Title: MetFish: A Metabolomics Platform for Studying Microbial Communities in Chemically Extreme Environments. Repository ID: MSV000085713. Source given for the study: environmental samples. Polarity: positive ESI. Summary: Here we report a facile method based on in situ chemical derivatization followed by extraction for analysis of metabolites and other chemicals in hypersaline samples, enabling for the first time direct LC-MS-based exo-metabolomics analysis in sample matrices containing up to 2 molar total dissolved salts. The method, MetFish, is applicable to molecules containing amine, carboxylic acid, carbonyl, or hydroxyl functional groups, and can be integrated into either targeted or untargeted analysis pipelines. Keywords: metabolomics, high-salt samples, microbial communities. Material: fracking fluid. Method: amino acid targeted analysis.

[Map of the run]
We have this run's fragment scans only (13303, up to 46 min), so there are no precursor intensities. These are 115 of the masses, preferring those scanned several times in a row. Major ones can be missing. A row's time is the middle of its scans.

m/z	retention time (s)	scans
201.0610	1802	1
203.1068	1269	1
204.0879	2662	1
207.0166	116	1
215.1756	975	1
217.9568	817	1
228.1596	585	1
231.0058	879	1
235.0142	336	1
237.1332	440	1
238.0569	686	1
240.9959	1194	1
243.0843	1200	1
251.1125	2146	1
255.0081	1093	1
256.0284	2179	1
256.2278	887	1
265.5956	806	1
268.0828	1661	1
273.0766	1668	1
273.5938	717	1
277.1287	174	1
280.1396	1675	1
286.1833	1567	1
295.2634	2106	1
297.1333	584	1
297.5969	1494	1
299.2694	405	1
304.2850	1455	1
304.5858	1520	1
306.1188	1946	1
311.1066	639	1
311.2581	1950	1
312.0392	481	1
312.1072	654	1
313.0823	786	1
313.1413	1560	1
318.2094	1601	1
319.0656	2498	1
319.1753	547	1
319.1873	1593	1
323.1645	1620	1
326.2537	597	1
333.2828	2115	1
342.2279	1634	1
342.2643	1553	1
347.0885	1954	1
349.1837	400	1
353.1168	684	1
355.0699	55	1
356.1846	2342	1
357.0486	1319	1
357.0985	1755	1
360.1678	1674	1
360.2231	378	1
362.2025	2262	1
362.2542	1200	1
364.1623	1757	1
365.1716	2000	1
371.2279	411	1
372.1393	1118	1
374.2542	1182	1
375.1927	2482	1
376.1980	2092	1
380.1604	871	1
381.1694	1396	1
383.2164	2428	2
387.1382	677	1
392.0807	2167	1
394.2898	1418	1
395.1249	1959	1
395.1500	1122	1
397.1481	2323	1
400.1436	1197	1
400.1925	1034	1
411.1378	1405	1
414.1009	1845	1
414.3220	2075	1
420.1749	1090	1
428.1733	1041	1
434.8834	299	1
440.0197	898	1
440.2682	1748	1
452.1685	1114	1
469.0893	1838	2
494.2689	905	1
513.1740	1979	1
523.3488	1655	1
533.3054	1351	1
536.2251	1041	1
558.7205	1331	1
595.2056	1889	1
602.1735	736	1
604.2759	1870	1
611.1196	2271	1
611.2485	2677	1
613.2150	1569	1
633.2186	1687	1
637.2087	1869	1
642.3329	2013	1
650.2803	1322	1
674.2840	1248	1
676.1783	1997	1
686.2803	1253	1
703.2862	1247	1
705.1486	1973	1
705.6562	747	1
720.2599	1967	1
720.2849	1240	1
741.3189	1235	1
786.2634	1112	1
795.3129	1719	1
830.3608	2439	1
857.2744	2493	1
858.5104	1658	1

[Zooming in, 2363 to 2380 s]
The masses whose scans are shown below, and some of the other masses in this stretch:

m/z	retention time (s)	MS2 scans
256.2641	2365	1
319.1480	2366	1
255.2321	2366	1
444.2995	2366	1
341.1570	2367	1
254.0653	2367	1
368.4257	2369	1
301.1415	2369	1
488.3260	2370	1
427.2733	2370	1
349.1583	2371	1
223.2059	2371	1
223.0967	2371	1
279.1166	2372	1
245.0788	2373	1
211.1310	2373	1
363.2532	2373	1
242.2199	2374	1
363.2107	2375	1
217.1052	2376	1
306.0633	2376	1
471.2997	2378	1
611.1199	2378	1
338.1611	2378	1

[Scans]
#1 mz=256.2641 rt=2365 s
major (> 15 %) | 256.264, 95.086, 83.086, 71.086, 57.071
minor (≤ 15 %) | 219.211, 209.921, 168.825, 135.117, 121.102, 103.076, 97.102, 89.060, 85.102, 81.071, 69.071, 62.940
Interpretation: The ion is C16H34NO+.
Peak formulas, by exact mass:
57.071: C4H9+
69.071: C5H9+
71.086: C5H11+
81.071: C6H9+
83.086: C6H11+
85.102: C6H13+
95.086: C7H11+
97.102: C7H13+
121.102: C9H13+
135.117: C10H15+
256.264: precursor

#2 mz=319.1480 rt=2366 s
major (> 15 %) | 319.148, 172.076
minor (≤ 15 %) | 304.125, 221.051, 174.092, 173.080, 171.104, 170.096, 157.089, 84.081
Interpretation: Likely N,N-dimethyl-5-piperidin-1-ylsulfonylnaphthalen-1-amine, CN(C)c1cccc2c(S(=O)(=O)N3CCCCC3)cccc12 (C17H22N2O2S, [M+H]+).
Peak formulas, by exact mass:
84.081: C5H10N+ tetrahydropyridinium (piperidine type)
157.089: C11H11N+•
172.076: C11H10NO+
319.148: precursor
Chance of each structure for C17H22N2O2S [M+H]+:
N,N-dimethyl-5-piperidin-1-ylsulfonylnaphthalen-1-amine, CN(C)c1cccc2c(S(=O)(=O)N3CCCCC3)cccc12 (74%)
not listed (26%)

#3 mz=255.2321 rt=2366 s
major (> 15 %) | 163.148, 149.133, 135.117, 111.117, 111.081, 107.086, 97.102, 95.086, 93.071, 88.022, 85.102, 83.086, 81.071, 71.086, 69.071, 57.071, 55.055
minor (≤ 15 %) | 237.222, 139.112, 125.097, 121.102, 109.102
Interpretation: The ion is C16H31O2+. Likely class: Fatty Acyls.
Peak formulas, by exact mass:
55.055: C4H7+
57.071: C4H9+
69.071: C5H9+
71.086: C5H11+
81.071: C6H9+
83.086: C6H11+
85.102: C6H13+
93.071: C7H9+
95.086: C7H11+
97.102: C7H13+
107.086: C8H11+
109.102: C8H13+
111.081: C7H11O+
111.117: C8H15+
121.102: C9H13+
125.097: C8H13O+
135.117: C10H15+
139.112: C9H15O+
237.222: C16H29O+

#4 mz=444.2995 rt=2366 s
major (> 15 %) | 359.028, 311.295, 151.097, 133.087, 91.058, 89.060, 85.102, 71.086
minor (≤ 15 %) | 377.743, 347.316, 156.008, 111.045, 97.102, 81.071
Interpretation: Likely formula C20H42O7S ([M+NH4]+, ion C20H46NO7S+).
Peak formulas, by exact mass:
71.086: C5H11+
81.071: C6H9+
85.102: C6H13+
89.060: C4H9O2+
91.058: C4H11S+
97.102: C7H13+
111.045: C6H7O2+
133.087: C6H13O3+
151.097: C6H15O4+
347.316: C20H43O4+
Chance of each structure for C20H42O7S [M+NH4]+:
2-[2-(2-tetradecoxyethoxy)ethoxy]ethyl hydrogen sulfate, CCCCCCCCCCCCCCOCCOCCOCCOS(=O)(=O)O (37%)
not listed (63%)

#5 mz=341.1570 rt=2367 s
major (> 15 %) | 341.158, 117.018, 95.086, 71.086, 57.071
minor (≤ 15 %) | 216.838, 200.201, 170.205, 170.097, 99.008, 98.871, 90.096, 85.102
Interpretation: Fragments with one fitting formula: 99.008 C4H3O3+, 95.086 C7H11+, 85.102 C6H13+, 71.086 C5H11+, 57.071 C4H9+. Formula candidates: C15H26NaO7+, score 0.15; C12H25N2O9+, score 0.08.

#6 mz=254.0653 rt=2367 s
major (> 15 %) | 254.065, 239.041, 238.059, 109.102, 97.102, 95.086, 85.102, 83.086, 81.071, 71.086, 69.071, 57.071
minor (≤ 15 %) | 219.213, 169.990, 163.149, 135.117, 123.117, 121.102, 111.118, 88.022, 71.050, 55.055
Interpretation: Fragments with one fitting formula: 95.086 C7H11+, 81.071 C6H9+, 71.086 C5H11+, 71.050 C4H7O+, 69.071 C5H9+, 57.071 C4H9+, 55.055 C4H7+.

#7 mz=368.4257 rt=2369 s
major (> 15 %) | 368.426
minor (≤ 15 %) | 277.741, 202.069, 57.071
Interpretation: Ion formula probably C25H54N+.

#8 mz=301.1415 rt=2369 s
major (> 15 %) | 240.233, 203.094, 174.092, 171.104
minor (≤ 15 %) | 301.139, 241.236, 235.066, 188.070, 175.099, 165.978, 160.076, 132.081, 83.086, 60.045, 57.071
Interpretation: The ion is C16H22NaO4+. Another ion of the same compound would help confirm this. Some main peaks are unassigned, so the spectrum may be mixed.

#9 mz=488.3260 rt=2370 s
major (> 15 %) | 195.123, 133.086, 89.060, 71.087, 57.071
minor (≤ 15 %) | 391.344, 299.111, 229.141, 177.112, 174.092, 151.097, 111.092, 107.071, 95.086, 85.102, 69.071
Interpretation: Tentatively CCCCCCCCCCCCCCOCCOCCOCCOCCOS(=O)(=O)O or a related isomer (C22H46O8S, [M+NH4]+).
Peak formulas, by exact mass:
57.071: C4H9+
69.071: C5H9+
71.087: C5H11+
85.102: C6H13+
89.060: C4H9O2+
107.071: C4H11O3+
133.086: C6H13O3+
151.097: C6H15O4+
177.112: C8H17O4+
195.123: C8H19O5+
Chance of each structure for C22H46O8S [M+NH4]+:
CCCCCCCCCCCCCCOCCOCCOCCOCCOS(=O)(=O)O (37%)
not listed (63%)

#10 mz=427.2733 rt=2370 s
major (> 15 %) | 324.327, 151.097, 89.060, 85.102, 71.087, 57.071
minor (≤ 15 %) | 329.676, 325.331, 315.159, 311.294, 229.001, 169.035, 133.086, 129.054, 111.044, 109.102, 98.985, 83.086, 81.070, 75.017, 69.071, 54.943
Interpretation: Ion formula probably C20H43O7S+.
Peak formulas, by exact mass:
57.071: C4H9+
69.071: C5H9+
71.087: C5H11+
81.070: C6H9+
83.086: C6H11+
85.102: C6H13+
89.060: C4H9O2+
109.102: C8H13+
111.044: C6H7O2+
133.086: C6H13O3+
151.097: C6H15O4+
169.035: C4H9O7+

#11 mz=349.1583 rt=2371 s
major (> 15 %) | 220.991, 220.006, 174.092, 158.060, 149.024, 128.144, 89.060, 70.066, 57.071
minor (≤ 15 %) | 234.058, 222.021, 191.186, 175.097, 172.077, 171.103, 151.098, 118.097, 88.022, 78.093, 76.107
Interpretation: Fragments with one fitting formula: 128.144 C8H18N+, 89.060 C4H9O2+, 70.066 C4H8N+, 57.071 C4H9+.

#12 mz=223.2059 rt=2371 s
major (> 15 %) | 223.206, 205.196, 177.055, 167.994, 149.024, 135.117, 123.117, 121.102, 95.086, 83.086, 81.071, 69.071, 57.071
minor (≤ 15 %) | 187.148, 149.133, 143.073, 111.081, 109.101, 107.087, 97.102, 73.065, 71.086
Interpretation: The ion is C15H27O+.
Peak formulas, by exact mass:
57.071: C4H9+
69.071: C5H9+
71.086: C5H11+
73.065: C4H9O+
81.071: C6H9+
83.086: C6H11+
95.086: C7H11+
97.102: C7H13+
107.087: C8H11+
109.101: C8H13+
111.081: C7H11O+
121.102: C9H13+
123.117: C9H15+
135.117: C10H15+
149.133: C11H17+
205.196: C15H25+
223.206: precursor

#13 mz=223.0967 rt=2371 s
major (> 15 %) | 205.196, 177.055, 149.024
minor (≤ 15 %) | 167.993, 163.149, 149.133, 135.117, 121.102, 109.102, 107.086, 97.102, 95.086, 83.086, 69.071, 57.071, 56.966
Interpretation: [M+H]+ of C12H14O4; probably Diethyl phthalate, CCOC(=O)c1ccccc1C(=O)OCC or a near isomer.
Peak formulas, by exact mass:
57.071: C4H9+
69.071: C5H9+
83.086: C6H11+
95.086: C7H11+
107.086: C8H11+
109.102: C8H13+
121.102: C9H13+
135.117: C10H15+
149.024: C8H5O3+
177.055: C10H9O3+
Chance of each structure for C12H14O4 [M+H]+:
Diethyl phthalate, CCOC(=O)c1ccccc1C(=O)OCC (43%)
not listed (57%)

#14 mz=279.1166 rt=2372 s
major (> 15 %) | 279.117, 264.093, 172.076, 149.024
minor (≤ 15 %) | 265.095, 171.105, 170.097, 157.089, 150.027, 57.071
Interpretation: Likely formula C14H18N2O2S ([M+H]+, ion C14H19N2O2S+).
Peak formulas, by exact mass:
57.071: C4H9+
157.089: C11H11N+•
172.076: C11H10NO+
264.093: C13H16N2O2S+•
279.117: precursor
Chance of each structure for C14H18N2O2S [M+H]+:
5-(dimethylamino)-N-ethylnaphthalene-1-sulfonamide, CCNS(=O)(=O)c1cccc2c(N(C)C)cccc12 (12%)
5-(dimethylamino)-N,N-dimethylnaphthalene-1-sulfonamide, CN(C)c1cccc2c(S(=O)(=O)N(C)C)cccc12 (10%)
not listed (78%)

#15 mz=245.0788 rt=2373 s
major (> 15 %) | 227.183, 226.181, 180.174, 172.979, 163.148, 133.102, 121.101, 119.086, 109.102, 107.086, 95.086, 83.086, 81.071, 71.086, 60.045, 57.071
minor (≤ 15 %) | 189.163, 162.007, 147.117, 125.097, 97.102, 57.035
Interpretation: Ion formula probably C12H14NaO4+.

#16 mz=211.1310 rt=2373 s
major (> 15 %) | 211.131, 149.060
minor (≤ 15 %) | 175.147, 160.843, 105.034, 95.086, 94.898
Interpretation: Ion formula probably C10H20NaO3+. Another ion of the same compound would help confirm this.

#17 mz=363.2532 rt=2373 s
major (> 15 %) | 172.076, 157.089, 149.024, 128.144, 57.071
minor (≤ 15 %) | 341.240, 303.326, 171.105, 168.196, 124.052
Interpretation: Ion formula probably C22H35O4+.

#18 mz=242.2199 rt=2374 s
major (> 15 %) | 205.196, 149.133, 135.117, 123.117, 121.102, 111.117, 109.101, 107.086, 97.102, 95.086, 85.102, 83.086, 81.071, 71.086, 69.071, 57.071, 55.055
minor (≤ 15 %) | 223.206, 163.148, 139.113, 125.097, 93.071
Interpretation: No annotation.

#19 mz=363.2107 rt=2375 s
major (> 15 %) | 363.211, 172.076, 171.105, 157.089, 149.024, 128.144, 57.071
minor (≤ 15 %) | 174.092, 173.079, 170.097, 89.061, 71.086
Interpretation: Tentatively N,N-dibutyl-5-(dimethylamino)naphthalene-1-sulfonamide, CCCCN(CCCC)S(=O)(=O)c1cccc2c(N(C)C)cccc12 or a related isomer (C20H30N2O2S, [M+H]+). Likely class: Naphthalenes.
Peak formulas, by exact mass:
57.071: C4H9+
128.144: C8H18N+
157.089: C11H11N+•
172.076: C11H10NO+
363.211: precursor
Chance of each structure for C20H30N2O2S [M+H]+:
N,N-dibutyl-5-(dimethylamino)naphthalene-1-sulfonamide, CCCCN(CCCC)S(=O)(=O)c1cccc2c(N(C)C)cccc12 (30%)
5-(dimethylamino)-N-octylnaphthalene-1-sulfonamide, CCCCCCCCNS(=O)(=O)c1cccc2c(N(C)C)cccc12 (18%)
not listed (52%)

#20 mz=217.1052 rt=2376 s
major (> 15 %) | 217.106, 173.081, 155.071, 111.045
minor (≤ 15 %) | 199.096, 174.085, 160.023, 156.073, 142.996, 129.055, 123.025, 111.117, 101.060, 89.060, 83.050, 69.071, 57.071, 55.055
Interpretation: Ion formula probably C9H14N4NaO+. The call may need more than this one scan.

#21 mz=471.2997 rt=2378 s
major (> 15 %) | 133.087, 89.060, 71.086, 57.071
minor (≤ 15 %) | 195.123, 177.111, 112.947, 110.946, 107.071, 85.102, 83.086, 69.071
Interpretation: Tentatively CCCCCCCCCCCCCCOCCOCCOCCOCCOS(=O)(=O)O or a related isomer (C22H46O8S, [M+H]+).
Peak formulas, by exact mass:
57.071: C4H9+
69.071: C5H9+
71.086: C5H11+
83.086: C6H11+
85.102: C6H13+
89.060: C4H9O2+
107.071: C4H11O3+
133.087: C6H13O3+
Chance of each structure for C22H46O8S [M+H]+:
CCCCCCCCCCCCCCOCCOCCOCCOCCOS(=O)(=O)O (30%)
not listed (70%)

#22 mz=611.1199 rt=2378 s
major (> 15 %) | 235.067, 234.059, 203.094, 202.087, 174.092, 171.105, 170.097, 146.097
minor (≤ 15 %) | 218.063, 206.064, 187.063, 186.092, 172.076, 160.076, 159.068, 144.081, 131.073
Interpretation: Fragments with one fitting formula: 146.097 C10H12N+.

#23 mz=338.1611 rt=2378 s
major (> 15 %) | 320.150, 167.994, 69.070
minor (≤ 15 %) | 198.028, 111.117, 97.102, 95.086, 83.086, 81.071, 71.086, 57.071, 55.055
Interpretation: Formula only (level 4): C17H23NO6, [M+H]+.
Peak formulas, by exact mass:
55.055: C4H7+
57.071: C4H9+
69.070: C5H9+
71.086: C5H11+
81.071: C6H9+
83.086: C6H11+
95.086: C7H11+
97.102: C7H13+
111.117: C8H15+
320.150: C17H22NO5+

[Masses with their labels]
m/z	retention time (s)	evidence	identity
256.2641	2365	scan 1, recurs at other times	C16H34NO+ (perhaps background, or a peak's tail)
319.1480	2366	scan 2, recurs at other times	likely N,N-dimethyl-5-piperidin-1-ylsulfonylnaphthalen-1-amine, C17H22N2O2S [M+H]+ (perhaps background, or a peak's tail)
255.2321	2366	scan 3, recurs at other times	C16H31O2+ (perhaps background, or a peak's tail)
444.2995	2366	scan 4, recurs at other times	probably C20H42O7S [M+NH4]+ (perhaps background, or a peak's tail)
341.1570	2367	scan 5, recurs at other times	unknown (perhaps background, or a peak's tail)
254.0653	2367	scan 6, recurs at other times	unknown (perhaps background, or a peak's tail)
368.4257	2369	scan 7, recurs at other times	tentatively C25H54N+ (perhaps background, or a peak's tail)
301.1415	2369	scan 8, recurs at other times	probably C16H22NaO4+ (the spectrum may be mixed) (perhaps background, or a peak's tail)
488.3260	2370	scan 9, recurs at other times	tentatively CCCCCCCCCCCCCCOCCOCCOCCOCCOS(=O)(=O)O or an isomer, C22H46O8S [M+NH4]+, usually a lab contaminant (perhaps background, or a peak's tail)
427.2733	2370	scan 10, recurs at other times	tentatively C20H43O7S+ (perhaps background, or a peak's tail)
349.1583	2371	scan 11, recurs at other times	unknown (perhaps background, or a peak's tail)
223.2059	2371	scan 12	C15H27O+
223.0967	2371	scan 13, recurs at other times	likely Diethyl phthalate or an isomer, C12H14O4 [M+H]+, usually a lab contaminant (perhaps background, or a peak's tail)
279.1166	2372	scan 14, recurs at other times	probably C14H18N2O2S [M+H]+ (perhaps background, or a peak's tail)
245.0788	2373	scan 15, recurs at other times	tentatively C12H14NaO4+ (perhaps background, or a peak's tail)
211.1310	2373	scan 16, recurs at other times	tentatively C10H20NaO3+ (perhaps background, or a peak's tail)
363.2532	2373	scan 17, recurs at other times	tentatively C22H35O4+ (perhaps background, or a peak's tail)
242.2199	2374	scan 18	unknown
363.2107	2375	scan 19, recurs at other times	tentatively N,N-dibutyl-5-(dimethylamino)naphthalene-1-sulfonamide or an isomer, C20H30N2O2S [M+H]+ (perhaps background, or a peak's tail)
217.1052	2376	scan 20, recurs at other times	tentatively C9H14N4NaO+ (perhaps background, or a peak's tail)
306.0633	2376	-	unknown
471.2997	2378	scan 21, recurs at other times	tentatively CCCCCCCCCCCCCCOCCOCCOCCOCCOS(=O)(=O)O or an isomer, C22H46O8S [M+H]+, usually a lab contaminant (perhaps background, or a peak's tail)
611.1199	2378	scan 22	unknown
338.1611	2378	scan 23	probably C17H23NO6 [M+H]+